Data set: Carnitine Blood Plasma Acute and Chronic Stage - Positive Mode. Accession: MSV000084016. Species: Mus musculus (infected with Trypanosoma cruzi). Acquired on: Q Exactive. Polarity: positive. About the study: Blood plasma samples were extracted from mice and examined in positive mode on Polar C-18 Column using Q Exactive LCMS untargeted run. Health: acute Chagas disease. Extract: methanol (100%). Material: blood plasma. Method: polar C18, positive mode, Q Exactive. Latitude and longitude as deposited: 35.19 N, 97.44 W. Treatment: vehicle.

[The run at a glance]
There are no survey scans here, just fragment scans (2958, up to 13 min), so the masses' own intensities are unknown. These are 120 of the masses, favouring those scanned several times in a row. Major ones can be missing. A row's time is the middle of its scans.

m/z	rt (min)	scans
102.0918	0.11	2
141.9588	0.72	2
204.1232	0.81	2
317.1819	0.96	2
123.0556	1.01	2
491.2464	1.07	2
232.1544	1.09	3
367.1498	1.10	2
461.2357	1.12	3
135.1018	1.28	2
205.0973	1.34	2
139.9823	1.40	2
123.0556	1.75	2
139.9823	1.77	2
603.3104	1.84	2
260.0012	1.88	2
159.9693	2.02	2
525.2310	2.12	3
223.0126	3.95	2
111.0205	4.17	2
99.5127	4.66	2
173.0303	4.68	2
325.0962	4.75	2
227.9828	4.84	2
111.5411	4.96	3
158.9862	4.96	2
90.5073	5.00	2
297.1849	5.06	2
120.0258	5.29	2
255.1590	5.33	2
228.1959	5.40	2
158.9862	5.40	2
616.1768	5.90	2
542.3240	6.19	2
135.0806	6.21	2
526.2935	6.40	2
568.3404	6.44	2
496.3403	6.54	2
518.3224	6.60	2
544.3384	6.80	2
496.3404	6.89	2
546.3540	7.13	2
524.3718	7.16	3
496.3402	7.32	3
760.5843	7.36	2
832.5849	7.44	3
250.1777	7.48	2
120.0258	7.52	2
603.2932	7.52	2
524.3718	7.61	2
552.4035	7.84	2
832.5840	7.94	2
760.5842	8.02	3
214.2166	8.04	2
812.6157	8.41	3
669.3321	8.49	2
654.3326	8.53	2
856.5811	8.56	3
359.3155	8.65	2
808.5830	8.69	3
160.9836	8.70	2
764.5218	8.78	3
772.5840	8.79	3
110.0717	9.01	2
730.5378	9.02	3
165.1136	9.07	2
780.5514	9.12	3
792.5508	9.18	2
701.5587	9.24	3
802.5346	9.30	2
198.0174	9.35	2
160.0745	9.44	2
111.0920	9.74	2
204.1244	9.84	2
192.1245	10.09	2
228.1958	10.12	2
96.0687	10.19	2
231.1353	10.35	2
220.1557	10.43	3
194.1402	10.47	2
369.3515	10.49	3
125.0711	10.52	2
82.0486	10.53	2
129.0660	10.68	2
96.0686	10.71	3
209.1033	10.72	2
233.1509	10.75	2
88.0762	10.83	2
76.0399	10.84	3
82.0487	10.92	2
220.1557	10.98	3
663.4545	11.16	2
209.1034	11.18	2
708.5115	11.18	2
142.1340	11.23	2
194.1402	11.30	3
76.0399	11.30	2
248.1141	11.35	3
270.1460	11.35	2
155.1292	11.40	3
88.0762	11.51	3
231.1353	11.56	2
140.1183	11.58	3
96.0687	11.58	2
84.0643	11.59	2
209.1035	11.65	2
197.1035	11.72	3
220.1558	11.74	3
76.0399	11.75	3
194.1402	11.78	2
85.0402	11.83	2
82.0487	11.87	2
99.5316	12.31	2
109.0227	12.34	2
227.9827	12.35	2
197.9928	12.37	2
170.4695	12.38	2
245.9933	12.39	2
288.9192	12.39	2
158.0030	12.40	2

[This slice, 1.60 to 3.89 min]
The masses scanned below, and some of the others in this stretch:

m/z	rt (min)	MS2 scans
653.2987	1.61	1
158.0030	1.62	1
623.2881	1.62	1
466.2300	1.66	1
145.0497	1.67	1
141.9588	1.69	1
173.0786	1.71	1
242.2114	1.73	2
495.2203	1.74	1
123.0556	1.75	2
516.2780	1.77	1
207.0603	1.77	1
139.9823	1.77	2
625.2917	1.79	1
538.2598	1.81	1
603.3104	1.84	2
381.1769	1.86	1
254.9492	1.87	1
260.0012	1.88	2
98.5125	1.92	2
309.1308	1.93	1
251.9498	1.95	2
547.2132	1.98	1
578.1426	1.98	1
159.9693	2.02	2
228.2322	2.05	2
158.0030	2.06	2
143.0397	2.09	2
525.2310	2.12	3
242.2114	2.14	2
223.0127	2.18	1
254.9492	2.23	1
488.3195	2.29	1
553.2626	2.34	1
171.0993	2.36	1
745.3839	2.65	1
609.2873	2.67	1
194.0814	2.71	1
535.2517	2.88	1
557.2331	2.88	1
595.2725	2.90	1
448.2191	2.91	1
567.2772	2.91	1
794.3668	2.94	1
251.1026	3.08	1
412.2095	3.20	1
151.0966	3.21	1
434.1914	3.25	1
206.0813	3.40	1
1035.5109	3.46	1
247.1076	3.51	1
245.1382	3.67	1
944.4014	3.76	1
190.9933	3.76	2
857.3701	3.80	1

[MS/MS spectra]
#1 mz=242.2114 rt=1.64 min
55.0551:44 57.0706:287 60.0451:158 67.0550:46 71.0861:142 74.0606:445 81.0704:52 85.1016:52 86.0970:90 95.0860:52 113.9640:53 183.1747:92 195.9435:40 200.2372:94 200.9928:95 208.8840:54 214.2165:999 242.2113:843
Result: The ion is C14H28NO2+. (p = 0.97).
Assigned peaks: 242.2113 C14H28NO2+ (precursor) | 214.2165 C13H28NO+ | 183.1747 C12H23O+ | 95.0860 C7H11+ | 86.0970 C5H12N+ | 85.1016 C6H13+ | 81.0704 C6H9+ | 74.0606 C3H8NO+ | 71.0861 C5H11+ | 67.0550 C5H7+ | 60.0451 C2H6NO+ | 57.0706 C4H9+ | 55.0551 C4H7+

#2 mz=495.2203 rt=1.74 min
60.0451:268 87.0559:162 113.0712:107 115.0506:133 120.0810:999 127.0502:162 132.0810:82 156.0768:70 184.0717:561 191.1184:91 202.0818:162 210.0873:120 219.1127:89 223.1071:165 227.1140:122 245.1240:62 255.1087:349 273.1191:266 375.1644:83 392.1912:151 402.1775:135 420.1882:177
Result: Losses from the precursor: C2H5NO2 to 420.1882. Small ions: 156.0768 C6H10N3O2+, 132.0810 C9H10N+, 127.0502 C5H7N2O2+, 120.0810 C8H10N+, 115.0506 C4H7N2O2+, 113.0712 C5H9N2O+, 87.0559 C3H7N2O+, 60.0451 C2H6NO+.

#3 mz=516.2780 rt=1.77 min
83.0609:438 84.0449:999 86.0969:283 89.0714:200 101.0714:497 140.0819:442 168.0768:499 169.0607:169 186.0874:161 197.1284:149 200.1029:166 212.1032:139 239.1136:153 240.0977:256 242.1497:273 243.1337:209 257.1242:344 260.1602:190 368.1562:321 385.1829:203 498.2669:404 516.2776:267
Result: Likely formula C21H37N7O8 ([M+H]+, ion C21H38N7O8+). (p = 0.98).
Assigned peaks: 516.2776 C21H38N7O8+ (precursor) | 498.2669 C21H36N7O7+ | 385.1829 C15H25N6O6+ | 368.1562 C15H22N5O6+ | 240.0977 C10H14N3O4+ | 212.1032 C9H14N3O3+ | 200.1029 C8H14N3O3+ | 197.1284 C10H17N2O2+ | 186.0874 C7H12N3O3+ | 169.0607 C7H9N2O3+ | 168.0768 C7H10N3O2+ | 140.0819 C6H10N3O+ | 101.0714 C4H9N2O+ | 89.0714 C3H9N2O+ | 86.0969 C5H12N+ | 84.0449 C4H6NO+ | 83.0609 C4H7N2+
Structure candidates for C21H37N7O8 [M+H]+, most likely first: 0.10 CC(C)CC(NC(=O)C(CCC(N)=O)NC(=O)C(C)NC(=O)CNC(=O)C(N)CCC(N)=O)C(=O)O (in silico) | 0.04 CC(C)CC(NC(=O)C(CCC(N)=O)NC(=O)C(C)NC(=O)C(CCC(N)=O)NC(=O)CN)C(=O)O (in silico) | 0.86 something else

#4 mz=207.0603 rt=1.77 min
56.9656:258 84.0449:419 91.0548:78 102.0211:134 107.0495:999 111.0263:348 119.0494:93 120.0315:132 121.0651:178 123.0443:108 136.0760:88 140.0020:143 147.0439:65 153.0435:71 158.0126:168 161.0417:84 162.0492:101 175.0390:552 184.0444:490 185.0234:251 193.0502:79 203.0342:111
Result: Small ions: 107.0495 C7H7O+, 91.0548 C7H7+.

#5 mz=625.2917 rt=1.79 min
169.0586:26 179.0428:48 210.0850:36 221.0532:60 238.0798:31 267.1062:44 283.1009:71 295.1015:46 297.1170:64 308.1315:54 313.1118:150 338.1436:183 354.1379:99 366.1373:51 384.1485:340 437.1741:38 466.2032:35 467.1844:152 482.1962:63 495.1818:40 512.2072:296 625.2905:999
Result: Likely formula C24H42N8O10 ([M+Na]+, ion C24H42N8NaO10+). Another ion of the same compound would help confirm this. (p = 0.78).
Assigned peaks: 625.2905 C24H42N8NaO10+ (precursor) | 512.2072 C18H31N7NaO9+ | 495.1818 C18H28N6NaO9+ | 482.1962 C17H29N7NaO8+ | 466.2032 C17H29N7NaO7+

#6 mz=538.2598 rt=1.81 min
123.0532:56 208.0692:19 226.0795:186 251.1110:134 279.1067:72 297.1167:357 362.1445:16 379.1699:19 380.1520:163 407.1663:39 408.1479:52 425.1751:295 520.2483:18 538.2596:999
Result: Comes out with scan 3, and together they fit one molecule, C21H37N7O8, as [M+H]+ there and [M+Na]+ here. That would make the ion C21H37N7NaO8+.
Assigned peaks: 538.2596 C21H37N7NaO8+ (precursor) | 520.2483 C21H35N7NaO7+ | 425.1751 C15H26N6NaO7+ | 407.1663 C15H24N6NaO6+ | 379.1699 C14H24N6NaO5+ | 123.0532 C4H8N2NaO+

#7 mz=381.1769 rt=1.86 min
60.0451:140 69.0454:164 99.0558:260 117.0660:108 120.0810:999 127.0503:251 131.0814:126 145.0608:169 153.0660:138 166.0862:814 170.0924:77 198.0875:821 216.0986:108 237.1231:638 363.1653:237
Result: Likely formula C17H24N4O6 ([M+H]+, ion C17H25N4O6+). (p = 0.97).
Assigned peaks: 237.1231 C12H17N2O3+ | 216.0986 C8H14N3O4+ | 198.0875 C8H12N3O3+ | 170.0924 C7H12N3O2+ | 166.0862 C9H12NO2+ | 153.0660 C7H9N2O2+ | 145.0608 C5H9N2O3+ | 131.0814 C5H11N2O2+ | 127.0503 C5H7N2O2+ | 120.0810 C8H10N+ | 117.0660 C4H9N2O2+ | 99.0558 C4H7N2O+ | 69.0454 C3H5N2+ | 60.0451 C2H6NO+
Structure candidates for C17H24N4O6 [M+H]+, most likely first: 0.22 CC(NC(=O)C(CO)NC(=O)CN)C(=O)NC(Cc1ccccc1)C(=O)O (in silico) | 0.78 something else

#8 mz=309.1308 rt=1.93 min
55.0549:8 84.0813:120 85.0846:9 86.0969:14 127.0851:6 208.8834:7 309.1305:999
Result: Small ions: 86.0969 C5H12N+, 84.0813 C5H10N+, 55.0549 C4H7+.

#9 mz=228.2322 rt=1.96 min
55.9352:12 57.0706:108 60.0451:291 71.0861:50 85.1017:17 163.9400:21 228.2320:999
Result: Likely formula C14H29NO ([M+H]+, ion C14H30NO+). (p = 0.94).
Assigned peaks: 228.2320 C14H30NO+ (precursor) | 85.1017 C6H13+ | 71.0861 C5H11+ | 60.0451 C2H6NO+ | 57.0706 C4H9+
Structure candidates for C14H29NO [M+H]+, most likely first: 0.48 N-dodecylacetamide, CCCCCCCCCCCCNC(C)=O | 0.52 something else

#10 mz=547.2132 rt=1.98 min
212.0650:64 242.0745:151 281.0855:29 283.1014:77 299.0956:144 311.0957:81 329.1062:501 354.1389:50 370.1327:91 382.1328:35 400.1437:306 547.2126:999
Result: Likely formula C22H32N6O9 ([M+Na]+, ion C22H32N6NaO9+). Another ion of the same compound would help confirm this. (p = 0.83).
Assigned peaks: 547.2126 C22H32N6NaO9+ (precursor) | 400.1437 C13H23N5NaO8+ | 382.1328 C13H21N5NaO7+ | 370.1327 C12H21N5NaO7+ | 354.1389 C12H21N5NaO6+ | 212.0650 C6H11N3NaO4+

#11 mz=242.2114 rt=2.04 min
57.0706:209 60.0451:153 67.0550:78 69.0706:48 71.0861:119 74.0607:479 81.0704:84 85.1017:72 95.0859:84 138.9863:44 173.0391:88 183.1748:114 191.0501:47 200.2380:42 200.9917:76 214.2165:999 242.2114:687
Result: The ion is C14H28NO2+. (p = 0.97).
Assigned peaks: 242.2114 C14H28NO2+ (precursor) | 214.2165 C13H28NO+ | 183.1748 C12H23O+ | 95.0859 C7H11+ | 85.1017 C6H13+ | 81.0704 C6H9+ | 74.0607 C3H8NO+ | 71.0861 C5H11+ | 69.0706 C5H9+ | 67.0550 C5H7+ | 60.0451 C2H6NO+ | 57.0706 C4H9+

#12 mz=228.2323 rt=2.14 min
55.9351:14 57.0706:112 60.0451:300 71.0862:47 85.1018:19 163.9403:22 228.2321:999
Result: Likely formula C14H29NO ([M+H]+, ion C14H30NO+). (p = 0.94).
Assigned peaks: 228.2321 C14H30NO+ (precursor) | 85.1018 C6H13+ | 71.0862 C5H11+ | 60.0451 C2H6NO+ | 57.0706 C4H9+
Structure candidates for C14H29NO [M+H]+, most likely first: 0.48 N-dodecylacetamide, CCCCCCCCCCCCNC(C)=O | 0.52 something else

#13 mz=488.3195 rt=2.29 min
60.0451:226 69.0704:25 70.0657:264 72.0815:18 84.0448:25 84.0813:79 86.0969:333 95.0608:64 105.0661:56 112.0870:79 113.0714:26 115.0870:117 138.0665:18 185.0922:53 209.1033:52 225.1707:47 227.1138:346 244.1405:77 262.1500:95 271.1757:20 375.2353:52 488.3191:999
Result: Likely formula C21H41N7O6 ([M+H]+, ion C21H42N7O6+). (p = 0.99).
Assigned peaks: 488.3191 C21H42N7O6+ (precursor) | 375.2353 C15H31N6O5+ | 244.1405 C9H18N5O3+ | 227.1138 C9H15N4O3+ | 185.0922 C8H13N2O3+ | 138.0665 C6H8N3O+ | 115.0870 C5H11N2O+ | 113.0714 C5H9N2O+ | 112.0870 C5H10N3+ | 105.0661 C3H9N2O2+ | 95.0608 C5H7N2+ | 86.0969 C5H12N+ | 84.0813 C5H10N+ | 84.0448 C4H6NO+ | 72.0815 C4H10N+ | 70.0657 C4H8N+ | 69.0704 C5H9+ | 60.0451 C2H6NO+

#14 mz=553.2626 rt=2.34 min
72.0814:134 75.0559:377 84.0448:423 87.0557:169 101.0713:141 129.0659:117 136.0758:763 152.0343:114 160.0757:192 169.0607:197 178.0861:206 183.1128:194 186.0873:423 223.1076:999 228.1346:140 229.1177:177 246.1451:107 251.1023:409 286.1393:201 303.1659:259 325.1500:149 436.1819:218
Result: Small ions: 169.0607 C7H9N2O3+, 129.0659 C5H9N2O2+, 101.0713 C4H9N2O+, 87.0557 C3H7N2O+, 84.0448 C4H6NO+, 75.0559 C2H7N2O+, 72.0814 C4H10N+.

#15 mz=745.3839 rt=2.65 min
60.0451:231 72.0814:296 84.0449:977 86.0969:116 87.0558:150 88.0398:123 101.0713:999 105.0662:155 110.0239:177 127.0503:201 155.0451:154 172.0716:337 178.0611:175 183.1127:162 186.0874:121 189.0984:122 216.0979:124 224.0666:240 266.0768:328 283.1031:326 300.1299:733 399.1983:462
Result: Likely formula C30H52N10O12 ([M+H]+, ion C30H53N10O12+). (p = 0.95).
Assigned peaks: 224.0666 C9H10N3O4+ | 216.0979 C8H14N3O4+ | 189.0984 C6H13N4O3+ | 186.0874 C7H12N3O3+ | 183.1127 C9H15N2O2+ | 178.0611 C8H8N3O2+ | 172.0716 C6H10N3O3+ | 155.0451 C6H7N2O3+ | 127.0503 C5H7N2O2+ | 110.0239 C5H4NO2+ | 105.0662 C3H9N2O2+ | 101.0713 C4H9N2O+ | 88.0398 C3H6NO2+ | 87.0558 C3H7N2O+ | 86.0969 C5H12N+ | 84.0449 C4H6NO+ | 72.0814 C4H10N+ | 60.0451 C2H6NO+

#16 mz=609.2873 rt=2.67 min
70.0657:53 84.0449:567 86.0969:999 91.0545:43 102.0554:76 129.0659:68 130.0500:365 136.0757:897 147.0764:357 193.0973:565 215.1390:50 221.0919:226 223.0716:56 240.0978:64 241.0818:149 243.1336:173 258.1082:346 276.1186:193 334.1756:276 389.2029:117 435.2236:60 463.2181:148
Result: Likely formula C27H40N6O10 ([M+H]+, ion C27H41N6O10+). (p = 1.00).
Assigned peaks: 389.2029 C16H29N4O7+ | 241.0818 C10H13N2O5+ | 240.0978 C10H14N3O4+ | 223.0716 C10H11N2O4+ | 221.0919 C11H13N2O3+ | 215.1390 C10H19N2O3+ | 193.0973 C10H13N2O2+ | 147.0764 C5H11N2O3+ | 136.0757 C8H10NO+ | 130.0500 C5H8NO3+ | 129.0659 C5H9N2O2+ | 102.0554 C4H8NO2+ | 91.0545 C7H7+ | 86.0969 C5H12N+ | 84.0449 C4H6NO+ | 70.0657 C4H8N+
Structure candidates for C27H40N6O10 [M+H]+, most likely first: 0.13 CC(C)CC(NC(=O)C(Cc1ccc(O)cc1)NC(=O)CN)C(=O)NC(CCC(=O)O)C(=O)NC(CCC(N)=O)C(=O)O (in silico) | 0.87 something else

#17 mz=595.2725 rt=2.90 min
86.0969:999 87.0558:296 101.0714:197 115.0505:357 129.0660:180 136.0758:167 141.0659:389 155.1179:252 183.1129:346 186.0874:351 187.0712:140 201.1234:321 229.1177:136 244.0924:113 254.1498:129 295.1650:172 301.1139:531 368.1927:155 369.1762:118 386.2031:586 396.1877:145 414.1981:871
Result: Likely formula C26H38N6O10 ([M+H]+, ion C26H39N6O10+). (p = 0.94).
Assigned peaks: 414.1981 C17H28N5O7+ | 254.1498 C12H20N3O3+ | 229.1177 C8H15N5O3+• | 201.1234 C9H17N2O3+ | 187.0712 C7H11N2O4+ | 186.0874 C7H12N3O3+ | 183.1129 C9H15N2O2+ | 155.1179 C8H15N2O+ | 141.0659 C6H9N2O2+ | 136.0758 C8H10NO+ | 129.0660 C5H9N2O2+ | 115.0505 C4H7N2O2+ | 101.0714 C4H9N2O+ | 87.0558 C3H7N2O+ | 86.0969 C5H12N+

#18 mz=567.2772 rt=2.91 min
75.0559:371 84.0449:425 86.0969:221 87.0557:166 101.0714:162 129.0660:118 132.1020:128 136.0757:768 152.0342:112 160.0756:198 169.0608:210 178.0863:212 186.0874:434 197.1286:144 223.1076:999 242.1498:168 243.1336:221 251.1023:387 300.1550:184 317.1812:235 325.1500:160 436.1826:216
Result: Likely formula C25H38N6O9 ([M+H]+, ion C25H39N6O9+). (p = 0.99).
Assigned peaks: 436.1826 C19H26N5O7+ | 242.1498 C11H20N3O3+ | 223.1076 C11H15N2O3+ | 197.1286 C10H17N2O2+ | 186.0874 C7H12N3O3+ | 178.0863 C10H12NO2+ | 169.0608 C7H9N2O3+ | 160.0756 C10H10NO+ | 152.0342 C7H6NO3+ | 136.0757 C8H10NO+ | 132.1020 C6H14NO2+ | 129.0660 C5H9N2O2+ | 101.0714 C4H9N2O+ | 87.0557 C3H7N2O+ | 86.0969 C5H12N+ | 84.0449 C4H6NO+ | 75.0559 C2H7N2O+
Structure candidates for C25H38N6O9 [M+H]+, most likely first: 0.16 CC(C)CC(NC(=O)C(CCC(N)=O)NC(=O)CNC(=O)C(Cc1ccc(O)cc1)NC(=O)C(N)CO)C(=O)O (in silico) | 0.84 something else

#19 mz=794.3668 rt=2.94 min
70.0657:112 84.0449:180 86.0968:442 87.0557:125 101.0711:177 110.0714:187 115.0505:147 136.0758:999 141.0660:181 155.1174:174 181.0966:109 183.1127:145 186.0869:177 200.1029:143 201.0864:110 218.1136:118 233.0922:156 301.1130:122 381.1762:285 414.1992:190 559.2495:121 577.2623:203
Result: Small ions: 141.0660 C6H9N2O2+, 115.0505 C4H7N2O2+, 110.0714 C5H8N3+, 101.0711 C4H9N2O+, 87.0557 C3H7N2O+, 86.0968 C5H12N+, 84.0449 C4H6NO+, 70.0657 C4H8N+.

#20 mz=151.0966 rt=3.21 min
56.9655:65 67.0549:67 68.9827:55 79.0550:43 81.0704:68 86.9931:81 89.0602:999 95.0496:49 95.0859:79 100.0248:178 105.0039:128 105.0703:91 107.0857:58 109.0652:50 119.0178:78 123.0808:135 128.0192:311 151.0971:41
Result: The ion is C6H15O4+. Possibly formed in the source. (p = 1.00).
Assigned peaks: 151.0971 C6H15O4+ (precursor) | 89.0602 C4H9O2+ | 79.0550 C6H7+ | 67.0549 C5H7+

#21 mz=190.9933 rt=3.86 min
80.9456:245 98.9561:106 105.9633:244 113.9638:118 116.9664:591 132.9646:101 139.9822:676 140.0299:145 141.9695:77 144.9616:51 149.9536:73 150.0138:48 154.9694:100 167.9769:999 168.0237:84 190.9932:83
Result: Likely inorganic or metal-containing ion. (p = 0.80)

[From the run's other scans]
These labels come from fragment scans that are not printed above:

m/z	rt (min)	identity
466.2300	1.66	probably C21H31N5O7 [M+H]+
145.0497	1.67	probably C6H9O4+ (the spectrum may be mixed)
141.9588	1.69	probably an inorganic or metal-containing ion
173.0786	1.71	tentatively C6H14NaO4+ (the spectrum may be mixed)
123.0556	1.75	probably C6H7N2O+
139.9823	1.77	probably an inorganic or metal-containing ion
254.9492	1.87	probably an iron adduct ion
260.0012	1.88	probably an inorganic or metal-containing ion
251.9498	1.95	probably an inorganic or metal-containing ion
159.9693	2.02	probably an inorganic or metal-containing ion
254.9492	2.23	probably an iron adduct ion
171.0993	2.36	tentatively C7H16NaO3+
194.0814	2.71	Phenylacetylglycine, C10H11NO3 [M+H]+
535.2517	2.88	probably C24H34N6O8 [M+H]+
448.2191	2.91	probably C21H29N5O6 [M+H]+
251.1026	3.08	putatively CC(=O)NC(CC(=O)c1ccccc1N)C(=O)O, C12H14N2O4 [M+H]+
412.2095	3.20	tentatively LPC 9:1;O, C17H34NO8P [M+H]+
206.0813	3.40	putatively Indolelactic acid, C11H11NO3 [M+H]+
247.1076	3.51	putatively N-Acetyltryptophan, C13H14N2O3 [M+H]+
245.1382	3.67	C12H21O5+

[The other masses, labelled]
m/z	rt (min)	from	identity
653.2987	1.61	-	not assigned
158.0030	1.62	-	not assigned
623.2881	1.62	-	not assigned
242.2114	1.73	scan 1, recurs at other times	C14H28NO2+ (perhaps background, or a peak's tail)
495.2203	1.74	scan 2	not assigned
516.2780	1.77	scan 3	probably C21H37N7O8 [M+H]+
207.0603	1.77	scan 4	not assigned
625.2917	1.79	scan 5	probably C24H42N8O10 [M+Na]+
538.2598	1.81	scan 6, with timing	probably [M+Na]+ of the molecule that gives 516.2780 (C21H37N7O8)
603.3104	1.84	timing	probably [M+H]+ of the molecule that gives 625.2917 (C24H42N8O10)
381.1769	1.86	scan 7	probably C17H24N4O6 [M+H]+
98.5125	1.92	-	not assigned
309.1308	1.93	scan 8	not assigned
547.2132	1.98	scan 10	probably C22H32N6O9 [M+Na]+
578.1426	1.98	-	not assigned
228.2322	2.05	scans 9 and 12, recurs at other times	probably C14H29NO [M+H]+ (perhaps background, or a peak's tail)
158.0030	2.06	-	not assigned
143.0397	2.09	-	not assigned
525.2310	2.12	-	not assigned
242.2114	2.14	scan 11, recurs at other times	C14H28NO2+ (perhaps background, or a peak's tail)
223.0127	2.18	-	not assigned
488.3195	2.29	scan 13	probably C21H41N7O6 [M+H]+
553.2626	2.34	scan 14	not assigned
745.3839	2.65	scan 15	probably C30H52N10O12 [M+H]+
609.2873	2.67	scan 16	probably C27H40N6O10 [M+H]+
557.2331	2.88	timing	probably [M+Na]+ of the molecule that gives 535.2517 (C24H34N6O8)
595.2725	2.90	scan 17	probably C26H38N6O10 [M+H]+
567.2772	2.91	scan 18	probably C25H38N6O9 [M+H]+
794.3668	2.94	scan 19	not assigned
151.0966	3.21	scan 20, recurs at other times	C6H15O4+ (perhaps background, or a peak's tail)
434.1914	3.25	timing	probably [M+Na]+ of the molecule that gives 412.2095 (tentatively LPC 9:1;O)
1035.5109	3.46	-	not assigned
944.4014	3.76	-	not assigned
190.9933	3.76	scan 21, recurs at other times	probably an inorganic or metal-containing ion (perhaps background, or a peak's tail)
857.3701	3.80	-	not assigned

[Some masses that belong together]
- At 1.77 min, 2 masses probably come from one molecule, C21H37N7O8: 516.2780 [M+H]+ and 538.2598 [M+Na]+.
- At 1.79 min, 2 masses probably come from one molecule, C24H42N8O10: 625.2917 [M+Na]+ and 603.3104 [M+H]+.
- At 2.88 min, 2 masses probably come from one molecule, C24H34N6O8: 535.2517 [M+H]+ and 557.2331 [M+Na]+.
- At 3.20 min, 2 masses probably come from one molecule, tentatively LPC 9:1;O (C17H34NO8P): 412.2095 [M+H]+ and 434.1914 [M+Na]+.